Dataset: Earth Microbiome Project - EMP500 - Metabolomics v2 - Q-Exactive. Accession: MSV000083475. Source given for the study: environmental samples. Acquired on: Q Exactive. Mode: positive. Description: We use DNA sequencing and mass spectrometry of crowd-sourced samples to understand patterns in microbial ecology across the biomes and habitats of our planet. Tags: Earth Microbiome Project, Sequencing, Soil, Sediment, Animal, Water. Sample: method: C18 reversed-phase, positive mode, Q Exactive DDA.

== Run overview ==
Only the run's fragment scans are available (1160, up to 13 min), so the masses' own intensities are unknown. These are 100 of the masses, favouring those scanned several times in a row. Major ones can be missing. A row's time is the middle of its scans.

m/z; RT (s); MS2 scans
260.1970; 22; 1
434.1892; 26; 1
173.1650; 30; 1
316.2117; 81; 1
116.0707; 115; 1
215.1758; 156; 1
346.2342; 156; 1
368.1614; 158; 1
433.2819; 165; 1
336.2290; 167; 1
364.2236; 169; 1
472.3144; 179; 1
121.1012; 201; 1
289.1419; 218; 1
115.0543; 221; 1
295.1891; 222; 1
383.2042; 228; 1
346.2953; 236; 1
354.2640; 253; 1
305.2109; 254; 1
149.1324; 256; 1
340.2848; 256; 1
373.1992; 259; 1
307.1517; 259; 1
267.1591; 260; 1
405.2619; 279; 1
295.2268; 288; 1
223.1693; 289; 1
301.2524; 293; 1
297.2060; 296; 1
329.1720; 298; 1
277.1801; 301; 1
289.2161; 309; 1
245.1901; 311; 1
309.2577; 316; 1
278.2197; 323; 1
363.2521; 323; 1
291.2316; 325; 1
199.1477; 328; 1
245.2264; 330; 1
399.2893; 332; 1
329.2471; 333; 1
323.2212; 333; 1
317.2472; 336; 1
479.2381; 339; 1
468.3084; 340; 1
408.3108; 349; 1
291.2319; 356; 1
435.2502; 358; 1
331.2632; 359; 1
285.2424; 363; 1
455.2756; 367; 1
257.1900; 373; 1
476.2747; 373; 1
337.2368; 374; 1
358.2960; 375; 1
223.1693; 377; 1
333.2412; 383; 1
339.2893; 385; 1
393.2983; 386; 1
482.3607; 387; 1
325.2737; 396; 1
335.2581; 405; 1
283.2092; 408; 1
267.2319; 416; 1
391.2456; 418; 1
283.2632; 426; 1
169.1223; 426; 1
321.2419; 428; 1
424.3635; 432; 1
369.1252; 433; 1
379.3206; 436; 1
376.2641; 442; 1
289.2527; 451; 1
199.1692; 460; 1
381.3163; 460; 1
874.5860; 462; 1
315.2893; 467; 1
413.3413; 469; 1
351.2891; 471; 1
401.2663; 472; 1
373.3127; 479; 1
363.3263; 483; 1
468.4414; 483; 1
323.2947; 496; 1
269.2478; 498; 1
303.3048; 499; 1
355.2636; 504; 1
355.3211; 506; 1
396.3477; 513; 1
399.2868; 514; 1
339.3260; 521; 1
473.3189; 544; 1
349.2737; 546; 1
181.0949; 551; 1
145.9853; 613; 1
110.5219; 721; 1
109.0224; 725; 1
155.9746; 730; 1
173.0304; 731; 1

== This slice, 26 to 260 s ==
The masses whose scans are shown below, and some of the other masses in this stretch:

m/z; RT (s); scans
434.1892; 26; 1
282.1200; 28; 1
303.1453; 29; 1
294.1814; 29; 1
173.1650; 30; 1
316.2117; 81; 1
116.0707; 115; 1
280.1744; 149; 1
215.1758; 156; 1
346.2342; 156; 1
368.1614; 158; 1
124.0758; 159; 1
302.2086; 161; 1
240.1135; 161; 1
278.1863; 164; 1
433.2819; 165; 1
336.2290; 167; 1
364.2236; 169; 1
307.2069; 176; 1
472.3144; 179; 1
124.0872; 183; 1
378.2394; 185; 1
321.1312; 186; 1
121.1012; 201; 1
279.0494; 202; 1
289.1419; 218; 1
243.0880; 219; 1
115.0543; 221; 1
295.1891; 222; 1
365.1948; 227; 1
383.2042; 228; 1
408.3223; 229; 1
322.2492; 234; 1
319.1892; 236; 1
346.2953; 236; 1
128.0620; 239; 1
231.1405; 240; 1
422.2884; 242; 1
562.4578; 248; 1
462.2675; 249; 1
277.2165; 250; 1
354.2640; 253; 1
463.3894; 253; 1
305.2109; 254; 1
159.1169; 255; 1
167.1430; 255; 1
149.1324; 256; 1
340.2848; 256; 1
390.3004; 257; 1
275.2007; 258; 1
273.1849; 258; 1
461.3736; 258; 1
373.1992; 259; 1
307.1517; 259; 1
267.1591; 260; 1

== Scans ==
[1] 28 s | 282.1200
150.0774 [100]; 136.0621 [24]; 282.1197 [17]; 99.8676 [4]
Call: Ion formula C11H16N5O4+; adduct and structure open.
Fragment ions: 282.1197: C11H16N5O4+ (precursor) | 150.0774: C6H8N5+ | 136.0621: C5H6N5+

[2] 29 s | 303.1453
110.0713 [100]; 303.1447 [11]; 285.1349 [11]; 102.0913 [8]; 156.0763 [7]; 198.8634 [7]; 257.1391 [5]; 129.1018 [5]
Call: C15H19N4O3+; most likely C15H18N4O3 as [M+H]+. No structure assigned. Class: Carboxylic acids and derivatives.
Fragment ions: 303.1447: C15H19N4O3+ (precursor) | 285.1349: C15H17N4O2+ (H2O lost) | 257.1391: C14H17N4O+ (CH2O2 lost) | 156.0763: C6H10N3O2+ | 129.1018: C6H13N2O+ | 110.0713: C5H8N3+ | 102.0913: C5H12NO+
Chance of each structure for C15H18N4O3 [M+H]+: 0.18 Histidinyl-Phenylalanine, NC(Cc1cnc[nH]1)C(=O)NC(Cc1ccccc1)C(=O)O | 0.04 Phe-his, NC(Cc1ccccc1)C(=O)NC(Cc1cnc[nH]1)C(=O)O | 0.78 not listed

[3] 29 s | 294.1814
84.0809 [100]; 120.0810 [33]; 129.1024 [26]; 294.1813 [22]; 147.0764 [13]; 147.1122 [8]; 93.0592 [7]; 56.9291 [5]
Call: Ion formula C15H24N3O3+; adduct and structure open. Class: Carboxylic acids and derivatives.
Fragment ions: 294.1813: C15H24N3O3+ (precursor) | 147.0764: C5H11N2O3+ | 129.1024: C6H13N2O+ | 120.0810: C8H10N+ | 84.0809: C5H10N+

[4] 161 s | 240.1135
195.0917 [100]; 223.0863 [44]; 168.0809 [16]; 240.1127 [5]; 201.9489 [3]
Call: C14H14N3O+; most likely C14H13N3O as [M+H]+. No structure assigned.
Fragment ions: 240.1127: C14H14N3O+ (precursor) | 223.0863: C14H11N2O+ (NH3 lost) | 195.0917: C13H11N2+ (CH3NO lost) | 168.0809: C12H10N+ (C2H4N2O lost)

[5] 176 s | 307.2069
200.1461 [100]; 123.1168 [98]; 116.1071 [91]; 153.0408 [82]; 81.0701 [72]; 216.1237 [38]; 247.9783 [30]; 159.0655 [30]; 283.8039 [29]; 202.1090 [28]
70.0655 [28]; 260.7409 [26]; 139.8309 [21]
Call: Small ions: 116.1071 C6H14NO+, 81.0701 C6H9+, 70.0655 C4H8N+.

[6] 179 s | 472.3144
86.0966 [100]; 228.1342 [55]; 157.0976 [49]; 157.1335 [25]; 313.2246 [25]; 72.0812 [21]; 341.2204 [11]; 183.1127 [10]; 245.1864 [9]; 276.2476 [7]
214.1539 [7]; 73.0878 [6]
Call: C22H42N5O6+; most likely C22H41N5O6 as [M+H]+. No structure assigned.
Fragment ions: 245.1864: C12H25N2O3+ | 228.1342: C10H18N3O3+ | 183.1127: C9H15N2O2+ | 157.1335: C8H17N2O+ | 157.0976: C7H13N2O2+ | 86.0966: C5H12N+ | 72.0812: C4H10N+

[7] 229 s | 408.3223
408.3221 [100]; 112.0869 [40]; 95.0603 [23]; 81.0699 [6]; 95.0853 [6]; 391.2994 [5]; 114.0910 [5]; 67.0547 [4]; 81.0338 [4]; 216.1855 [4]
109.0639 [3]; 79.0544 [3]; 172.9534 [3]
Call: C23H42N3O3+; most likely C23H41N3O3 as [M+H]+. No structure assigned. Class: Fatty Acyls.
Fragment ions: 408.3221: C23H42N3O3+ (precursor) | 112.0869: C5H10N3+ | 109.0639: C7H9O+ | 95.0853: C7H11+ | 95.0603: C5H7N2+ | 81.0699: C6H9+ | 81.0338: C5H5O+ | 79.0544: C6H7+ | 67.0547: C5H7+
Chance of each structure for C23H41N3O3 [M+H]+: 0.11 O=C(O)CCCCCCCCCCCCCCCCC(=O)NCCc1cnc[nH]1 (in silico) | 0.09 CCCCCCCCCCCCCCCCC(=O)NC(Cc1ncc[nH]1)C(=O)O | 0.03 2-(heptadecanoylamino)-3-(1H-imidazol-5-yl)propanoic acid, CCCCCCCCCCCCCCCCC(=O)NC(Cc1cnc[nH]1)C(=O)O (in silico) | 0.77 not listed

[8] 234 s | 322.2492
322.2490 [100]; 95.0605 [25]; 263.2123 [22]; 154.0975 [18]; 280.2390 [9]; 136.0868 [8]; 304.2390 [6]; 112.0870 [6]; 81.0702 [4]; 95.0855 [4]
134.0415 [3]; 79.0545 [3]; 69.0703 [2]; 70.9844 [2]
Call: Ion formula C18H32N3O2+; adduct and structure open.
Fragment ions: 322.2490: C18H32N3O2+ (precursor) | 304.2390: C18H30N3O+ (H2O lost) | 280.2390: C16H30N3O+ (C2H2O lost) | 263.2123: C16H27N2O+ (C2H5NO lost) | 154.0975: C7H12N3O+ | 136.0868: C7H10N3+ | 112.0870: C5H10N3+ | 95.0855: C7H11+ | 95.0605: C5H7N2+ | 81.0702: C6H9+ | 79.0545: C6H7+ | 69.0703: C5H9+

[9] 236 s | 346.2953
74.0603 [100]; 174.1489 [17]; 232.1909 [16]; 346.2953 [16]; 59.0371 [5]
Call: Tentative composition C19H40NO4+.
Fragment ions: 346.2953: C19H40NO4+ (precursor) | 232.1909: C12H26NO3+ | 174.1489: C9H20NO2+ | 74.0603: C3H8NO+

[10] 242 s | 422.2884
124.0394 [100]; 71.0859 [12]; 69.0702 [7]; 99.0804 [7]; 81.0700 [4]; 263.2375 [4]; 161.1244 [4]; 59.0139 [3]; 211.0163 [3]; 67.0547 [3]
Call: Small ions: 124.0394 C6H6NO2+, 99.0804 C6H11O+, 71.0859 C5H11+, 69.0702 C5H9+.

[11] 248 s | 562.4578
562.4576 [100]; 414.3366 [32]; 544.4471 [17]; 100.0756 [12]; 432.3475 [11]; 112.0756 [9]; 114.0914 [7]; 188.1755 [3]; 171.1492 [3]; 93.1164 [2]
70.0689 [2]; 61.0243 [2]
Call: C33H60N3O4+; most likely C33H59N3O4 as [M+H]+. No structure assigned. Class: Steroids and steroid derivatives.
Fragment ions: 562.4576: C33H60N3O4+ (precursor) | 544.4471: C33H58N3O3+ (H2O lost) | 432.3475: C27H46NO3+ | 414.3366: C27H44NO2+ | 188.1755: C9H22N3O+ | 171.1492: C9H19N2O+ | 114.0914: C6H12NO+ | 112.0756: C6H10NO+ | 100.0756: C5H10NO+

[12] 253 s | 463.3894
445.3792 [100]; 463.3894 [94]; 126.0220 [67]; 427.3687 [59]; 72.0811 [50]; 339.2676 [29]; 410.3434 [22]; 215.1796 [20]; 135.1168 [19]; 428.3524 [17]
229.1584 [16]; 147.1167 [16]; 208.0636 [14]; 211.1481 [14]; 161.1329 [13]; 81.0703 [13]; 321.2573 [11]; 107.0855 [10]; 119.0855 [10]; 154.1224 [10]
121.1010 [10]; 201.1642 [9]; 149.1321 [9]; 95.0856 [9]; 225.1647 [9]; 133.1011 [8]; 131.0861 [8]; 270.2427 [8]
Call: C28H51N2O3+; most likely C28H50N2O3 as [M+H]+. No structure assigned. Class: Steroids and steroid derivatives.
Fragment ions: 463.3894: C28H51N2O3+ (precursor) | 445.3792: C28H49N2O2+ (H2O lost) | 428.3524: C28H46NO2+ (H2O + NH3 lost) | 427.3687: C28H47N2O+ (2 H2O lost) | 270.2427: C16H32NO2+ | 229.1584: C16H21O+ | 225.1647: C17H21+ | 215.1796: C16H23+ | 211.1481: C16H19+ | 201.1642: C15H21+ | 161.1329: C12H17+ | 154.1224: C9H16NO+ | 119.0855: C9H11+ | 107.0855: C8H11+ | 95.0856: C7H11+ | 81.0703: C6H9+ | 72.0811: C4H10N+

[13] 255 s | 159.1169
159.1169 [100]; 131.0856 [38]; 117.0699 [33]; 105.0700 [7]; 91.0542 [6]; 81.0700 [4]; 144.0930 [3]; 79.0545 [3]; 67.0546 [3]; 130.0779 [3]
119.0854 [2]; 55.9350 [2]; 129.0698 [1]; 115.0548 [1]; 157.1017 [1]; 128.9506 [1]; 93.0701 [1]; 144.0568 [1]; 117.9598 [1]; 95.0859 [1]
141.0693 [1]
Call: Ion formula C12H15+; adduct and structure open.
Fragment ions: 119.0854: C9H11+ (C3H4 lost) | 117.0699: C9H9+ (C3H6 lost) | 105.0700: C8H9+ (C4H6 lost) | 91.0542: C7H7+ (C5H8 lost) | 81.0700: C6H9+ (C6H6 lost) | 79.0545: C6H7+ (C6H8 lost) | 67.0546: C5H7+ (C7H8 lost)

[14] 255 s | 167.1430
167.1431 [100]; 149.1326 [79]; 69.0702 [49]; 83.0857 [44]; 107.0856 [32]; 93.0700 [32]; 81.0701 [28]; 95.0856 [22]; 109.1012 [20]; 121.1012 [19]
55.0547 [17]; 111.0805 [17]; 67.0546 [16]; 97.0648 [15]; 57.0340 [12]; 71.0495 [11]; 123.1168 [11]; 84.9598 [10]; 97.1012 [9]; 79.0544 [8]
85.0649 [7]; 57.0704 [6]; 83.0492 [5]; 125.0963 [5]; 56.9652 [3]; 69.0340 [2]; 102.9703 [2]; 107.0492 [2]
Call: Ion formula C11H19O+; adduct and structure open.
Fragment ions: 167.1431: C11H19O+ (precursor) | 125.0963: C8H13O+ (C3H6 lost) | 111.0805: C7H11O+ (C4H8 lost) | 109.1012: C8H13+ (C3H6O lost) | 107.0856: C8H11+ (C3H8O lost) | 97.1012: C7H13+ (C4H6O lost) | 97.0648: C6H9O+ (C5H10 lost) | 95.0856: C7H11+ (C4H8O lost) | 93.0700: C7H9+ (C4H10O lost) | 85.0649: C5H9O+ (C6H10 lost) | 83.0857: C6H11+ (C5H8O lost) | 83.0492: C5H7O+ (C6H12 lost) | 81.0701: C6H9+ (C5H10O lost) | 79.0544: C6H7+ (C5H12O lost) | 71.0495: C4H7O+ (C7H12 lost) | 69.0702: C5H9+ (C6H10O lost) | 67.0546: C5H7+ | 57.0704: C4H9+ | 57.0340: C3H5O+ | 55.0547: C4H7+

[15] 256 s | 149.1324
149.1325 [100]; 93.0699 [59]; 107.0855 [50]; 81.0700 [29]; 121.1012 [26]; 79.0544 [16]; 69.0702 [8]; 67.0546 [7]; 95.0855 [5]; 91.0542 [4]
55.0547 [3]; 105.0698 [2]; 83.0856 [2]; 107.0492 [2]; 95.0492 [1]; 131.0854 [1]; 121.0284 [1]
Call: Ion formula C11H17+; adduct and structure open.
Fragment ions: 107.0855: C8H11+ (C3H6 lost) | 95.0855: C7H11+ (C4H6 lost) | 93.0699: C7H9+ (C4H8 lost) | 91.0542: C7H7+ (C4H10 lost) | 81.0700: C6H9+ (C5H8 lost) | 79.0544: C6H7+ (C5H10 lost) | 69.0702: C5H9+ (C6H8 lost) | 67.0546: C5H7+ (C6H10 lost) | 55.0547: C4H7+ (C7H10 lost)

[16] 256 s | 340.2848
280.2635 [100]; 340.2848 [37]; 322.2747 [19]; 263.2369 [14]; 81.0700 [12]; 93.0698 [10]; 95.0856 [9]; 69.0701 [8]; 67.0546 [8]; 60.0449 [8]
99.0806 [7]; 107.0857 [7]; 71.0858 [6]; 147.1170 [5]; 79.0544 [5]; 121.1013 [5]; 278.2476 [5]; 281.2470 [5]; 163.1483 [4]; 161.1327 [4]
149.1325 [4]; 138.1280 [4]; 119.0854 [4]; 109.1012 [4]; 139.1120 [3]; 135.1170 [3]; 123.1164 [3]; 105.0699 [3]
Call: Ion formula C20H38NO3+; adduct and structure open.
Fragment ions: 340.2848: C20H38NO3+ (precursor) | 322.2747: C20H36NO2+ (H2O lost) | 281.2470: C18H33O2+ (C2H5NO lost) | 280.2635: C18H34NO+ (C2H4O2 lost) | 278.2476: C18H32NO+ (C2H6O2 lost) | 263.2369: C18H31O+ (C2H7NO2 lost) | 163.1483: C12H19+ | 107.0857: C8H11+ | 99.0806: C6H11O+ | 95.0856: C7H11+ | 93.0698: C7H9+ | 81.0700: C6H9+ | 79.0544: C6H7+ | 71.0858: C5H11+ | 69.0701: C5H9+ | 67.0546: C5H7+ | 60.0449: C2H6NO+

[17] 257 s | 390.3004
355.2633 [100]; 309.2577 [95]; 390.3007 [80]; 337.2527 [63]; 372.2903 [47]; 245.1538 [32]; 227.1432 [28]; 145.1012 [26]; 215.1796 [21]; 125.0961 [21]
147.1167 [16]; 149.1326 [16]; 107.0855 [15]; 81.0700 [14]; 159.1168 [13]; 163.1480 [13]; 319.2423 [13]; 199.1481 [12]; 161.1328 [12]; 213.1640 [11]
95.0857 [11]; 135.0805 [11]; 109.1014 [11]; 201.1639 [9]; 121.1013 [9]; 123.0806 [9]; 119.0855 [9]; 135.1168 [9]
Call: Ion formula C24H40NO3+; adduct and structure open. Class: Steroids and steroid derivatives.
Fragment ions: 390.3007: C24H40NO3+ (precursor) | 372.2903: C24H38NO2+ (H2O lost) | 355.2633: C24H35O2+ (H2O + NH3 lost) | 337.2527: C24H33O+ (2 H2O + NH3 lost) | 319.2423: C24H31+ | 309.2577: C23H33+ | 245.1538: C16H21O2+ | 215.1796: C16H23+ | 213.1640: C16H21+ | 201.1639: C15H21+ | 199.1481: C15H19+ | 163.1480: C12H19+ | 161.1328: C12H17+ | 135.0805: C9H11O+ | 125.0961: C8H13O+ | 123.0806: C8H11O+ | 119.0855: C9H11+ | 109.1014: C8H13+ | 107.0855: C8H11+ | 95.0857: C7H11+ | 81.0700: C6H9+

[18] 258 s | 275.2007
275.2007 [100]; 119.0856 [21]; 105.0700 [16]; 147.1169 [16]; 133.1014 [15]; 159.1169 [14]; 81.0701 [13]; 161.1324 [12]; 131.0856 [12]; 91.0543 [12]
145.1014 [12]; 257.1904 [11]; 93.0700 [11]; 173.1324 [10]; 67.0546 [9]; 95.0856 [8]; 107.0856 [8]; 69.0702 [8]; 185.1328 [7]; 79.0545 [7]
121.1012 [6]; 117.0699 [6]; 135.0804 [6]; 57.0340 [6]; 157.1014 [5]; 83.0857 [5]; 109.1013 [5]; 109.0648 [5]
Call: Ion formula C18H27O2+; adduct and structure open. Class: Fatty Acyls.
Fragment ions: 275.2007: C18H27O2+ (precursor) | 257.1904: C18H25O+ (H2O lost) | 185.1328: C14H17+ (C4H10O2 lost) | 173.1324: C13H17+ | 161.1324: C12H17+ | 157.1014: C12H13+ | 135.0804: C9H11O+ | 119.0856: C9H11+ | 117.0699: C9H9+ | 109.1013: C8H13+ | 109.0648: C7H9O+ | 107.0856: C8H11+ | 105.0700: C8H9+ | 95.0856: C7H11+ | 93.0700: C7H9+ | 91.0543: C7H7+ | 83.0857: C6H11+ | 81.0701: C6H9+ | 79.0545: C6H7+ | 69.0702: C5H9+ | 67.0546: C5H7+ | 57.0340: C3H5O+

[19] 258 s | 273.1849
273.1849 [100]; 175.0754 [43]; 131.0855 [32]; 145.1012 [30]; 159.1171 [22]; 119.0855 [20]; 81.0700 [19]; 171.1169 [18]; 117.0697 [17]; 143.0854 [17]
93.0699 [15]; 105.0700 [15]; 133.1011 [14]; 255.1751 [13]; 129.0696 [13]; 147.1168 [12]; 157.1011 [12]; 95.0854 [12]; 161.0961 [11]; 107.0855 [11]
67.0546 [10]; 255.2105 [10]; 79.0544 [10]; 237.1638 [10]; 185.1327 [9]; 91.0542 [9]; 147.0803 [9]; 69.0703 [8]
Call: Ion formula C18H25O2+; adduct and structure open.
Fragment ions: 273.1849: C18H25O2+ (precursor) | 255.1751: C18H23O+ (H2O lost) | 237.1638: C18H21+ (2 H2O lost) | 185.1327: C14H17+ (C4H8O2 lost) | 175.0754: C11H11O2+ (C7H14 lost) | 171.1169: C13H15+ | 161.0961: C11H13O+ | 157.1011: C12H13+ | 147.0803: C10H11O+ | 143.0854: C11H11+ | 129.0696: C10H9+ | 119.0855: C9H11+ | 117.0697: C9H9+ | 107.0855: C8H11+ | 105.0700: C8H9+ | 95.0854: C7H11+ | 93.0699: C7H9+ | 91.0542: C7H7+ | 81.0700: C6H9+ | 79.0544: C6H7+ | 69.0703: C5H9+ | 67.0546: C5H7+

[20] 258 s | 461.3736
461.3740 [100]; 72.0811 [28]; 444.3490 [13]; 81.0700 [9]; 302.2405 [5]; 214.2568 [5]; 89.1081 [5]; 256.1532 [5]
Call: Ion formula C28H49N2O3+; adduct and structure open.
Fragment ions: 461.3740: C28H49N2O3+ (precursor) | 89.1081: C4H13N2+ | 81.0700: C6H9+ | 72.0811: C4H10N+

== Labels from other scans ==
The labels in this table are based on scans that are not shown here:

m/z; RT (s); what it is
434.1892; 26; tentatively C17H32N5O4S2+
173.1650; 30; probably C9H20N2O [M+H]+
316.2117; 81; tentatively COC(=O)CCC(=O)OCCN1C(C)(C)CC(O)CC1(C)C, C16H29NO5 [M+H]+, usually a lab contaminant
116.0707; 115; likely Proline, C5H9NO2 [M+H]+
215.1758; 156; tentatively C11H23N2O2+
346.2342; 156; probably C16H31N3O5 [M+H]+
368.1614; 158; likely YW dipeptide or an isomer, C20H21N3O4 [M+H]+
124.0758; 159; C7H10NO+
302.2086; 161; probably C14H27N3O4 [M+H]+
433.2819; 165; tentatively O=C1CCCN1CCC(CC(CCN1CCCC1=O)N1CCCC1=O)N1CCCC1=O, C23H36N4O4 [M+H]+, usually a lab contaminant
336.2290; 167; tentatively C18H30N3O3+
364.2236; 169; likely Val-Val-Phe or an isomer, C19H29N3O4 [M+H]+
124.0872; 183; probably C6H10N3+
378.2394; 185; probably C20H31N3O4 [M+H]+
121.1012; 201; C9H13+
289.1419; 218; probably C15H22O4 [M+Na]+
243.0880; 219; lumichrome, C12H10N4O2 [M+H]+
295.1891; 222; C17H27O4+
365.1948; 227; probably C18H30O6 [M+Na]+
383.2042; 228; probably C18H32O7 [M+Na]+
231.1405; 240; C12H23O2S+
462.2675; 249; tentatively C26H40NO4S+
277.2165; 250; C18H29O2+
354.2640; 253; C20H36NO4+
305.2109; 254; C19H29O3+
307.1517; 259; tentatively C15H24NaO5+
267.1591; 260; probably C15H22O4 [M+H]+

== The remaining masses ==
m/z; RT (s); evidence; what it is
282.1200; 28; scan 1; C11H16N5O4+
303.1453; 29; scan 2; probably C15H18N4O3 [M+H]+
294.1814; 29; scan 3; C15H24N3O3+
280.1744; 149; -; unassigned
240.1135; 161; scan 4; probably C14H13N3O [M+H]+
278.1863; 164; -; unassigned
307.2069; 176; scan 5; unassigned
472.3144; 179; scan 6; probably C22H41N5O6 [M+H]+
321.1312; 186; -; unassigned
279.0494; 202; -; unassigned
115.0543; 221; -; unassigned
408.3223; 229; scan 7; probably C23H41N3O3 [M+H]+
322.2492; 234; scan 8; C18H32N3O2+
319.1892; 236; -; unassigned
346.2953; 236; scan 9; tentatively C19H40NO4+
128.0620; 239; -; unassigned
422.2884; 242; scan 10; unassigned
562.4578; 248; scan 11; probably C33H59N3O4 [M+H]+
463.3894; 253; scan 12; probably C28H50N2O3 [M+H]+
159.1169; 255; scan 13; C12H15+
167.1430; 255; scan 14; C11H19O+
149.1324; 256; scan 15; C11H17+
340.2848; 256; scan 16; C20H38NO3+
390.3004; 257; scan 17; C24H40NO3+
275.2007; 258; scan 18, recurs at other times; C18H27O2+ (perhaps background, or a peak's tail)
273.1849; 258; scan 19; C18H25O2+
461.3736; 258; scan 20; C28H49N2O3+
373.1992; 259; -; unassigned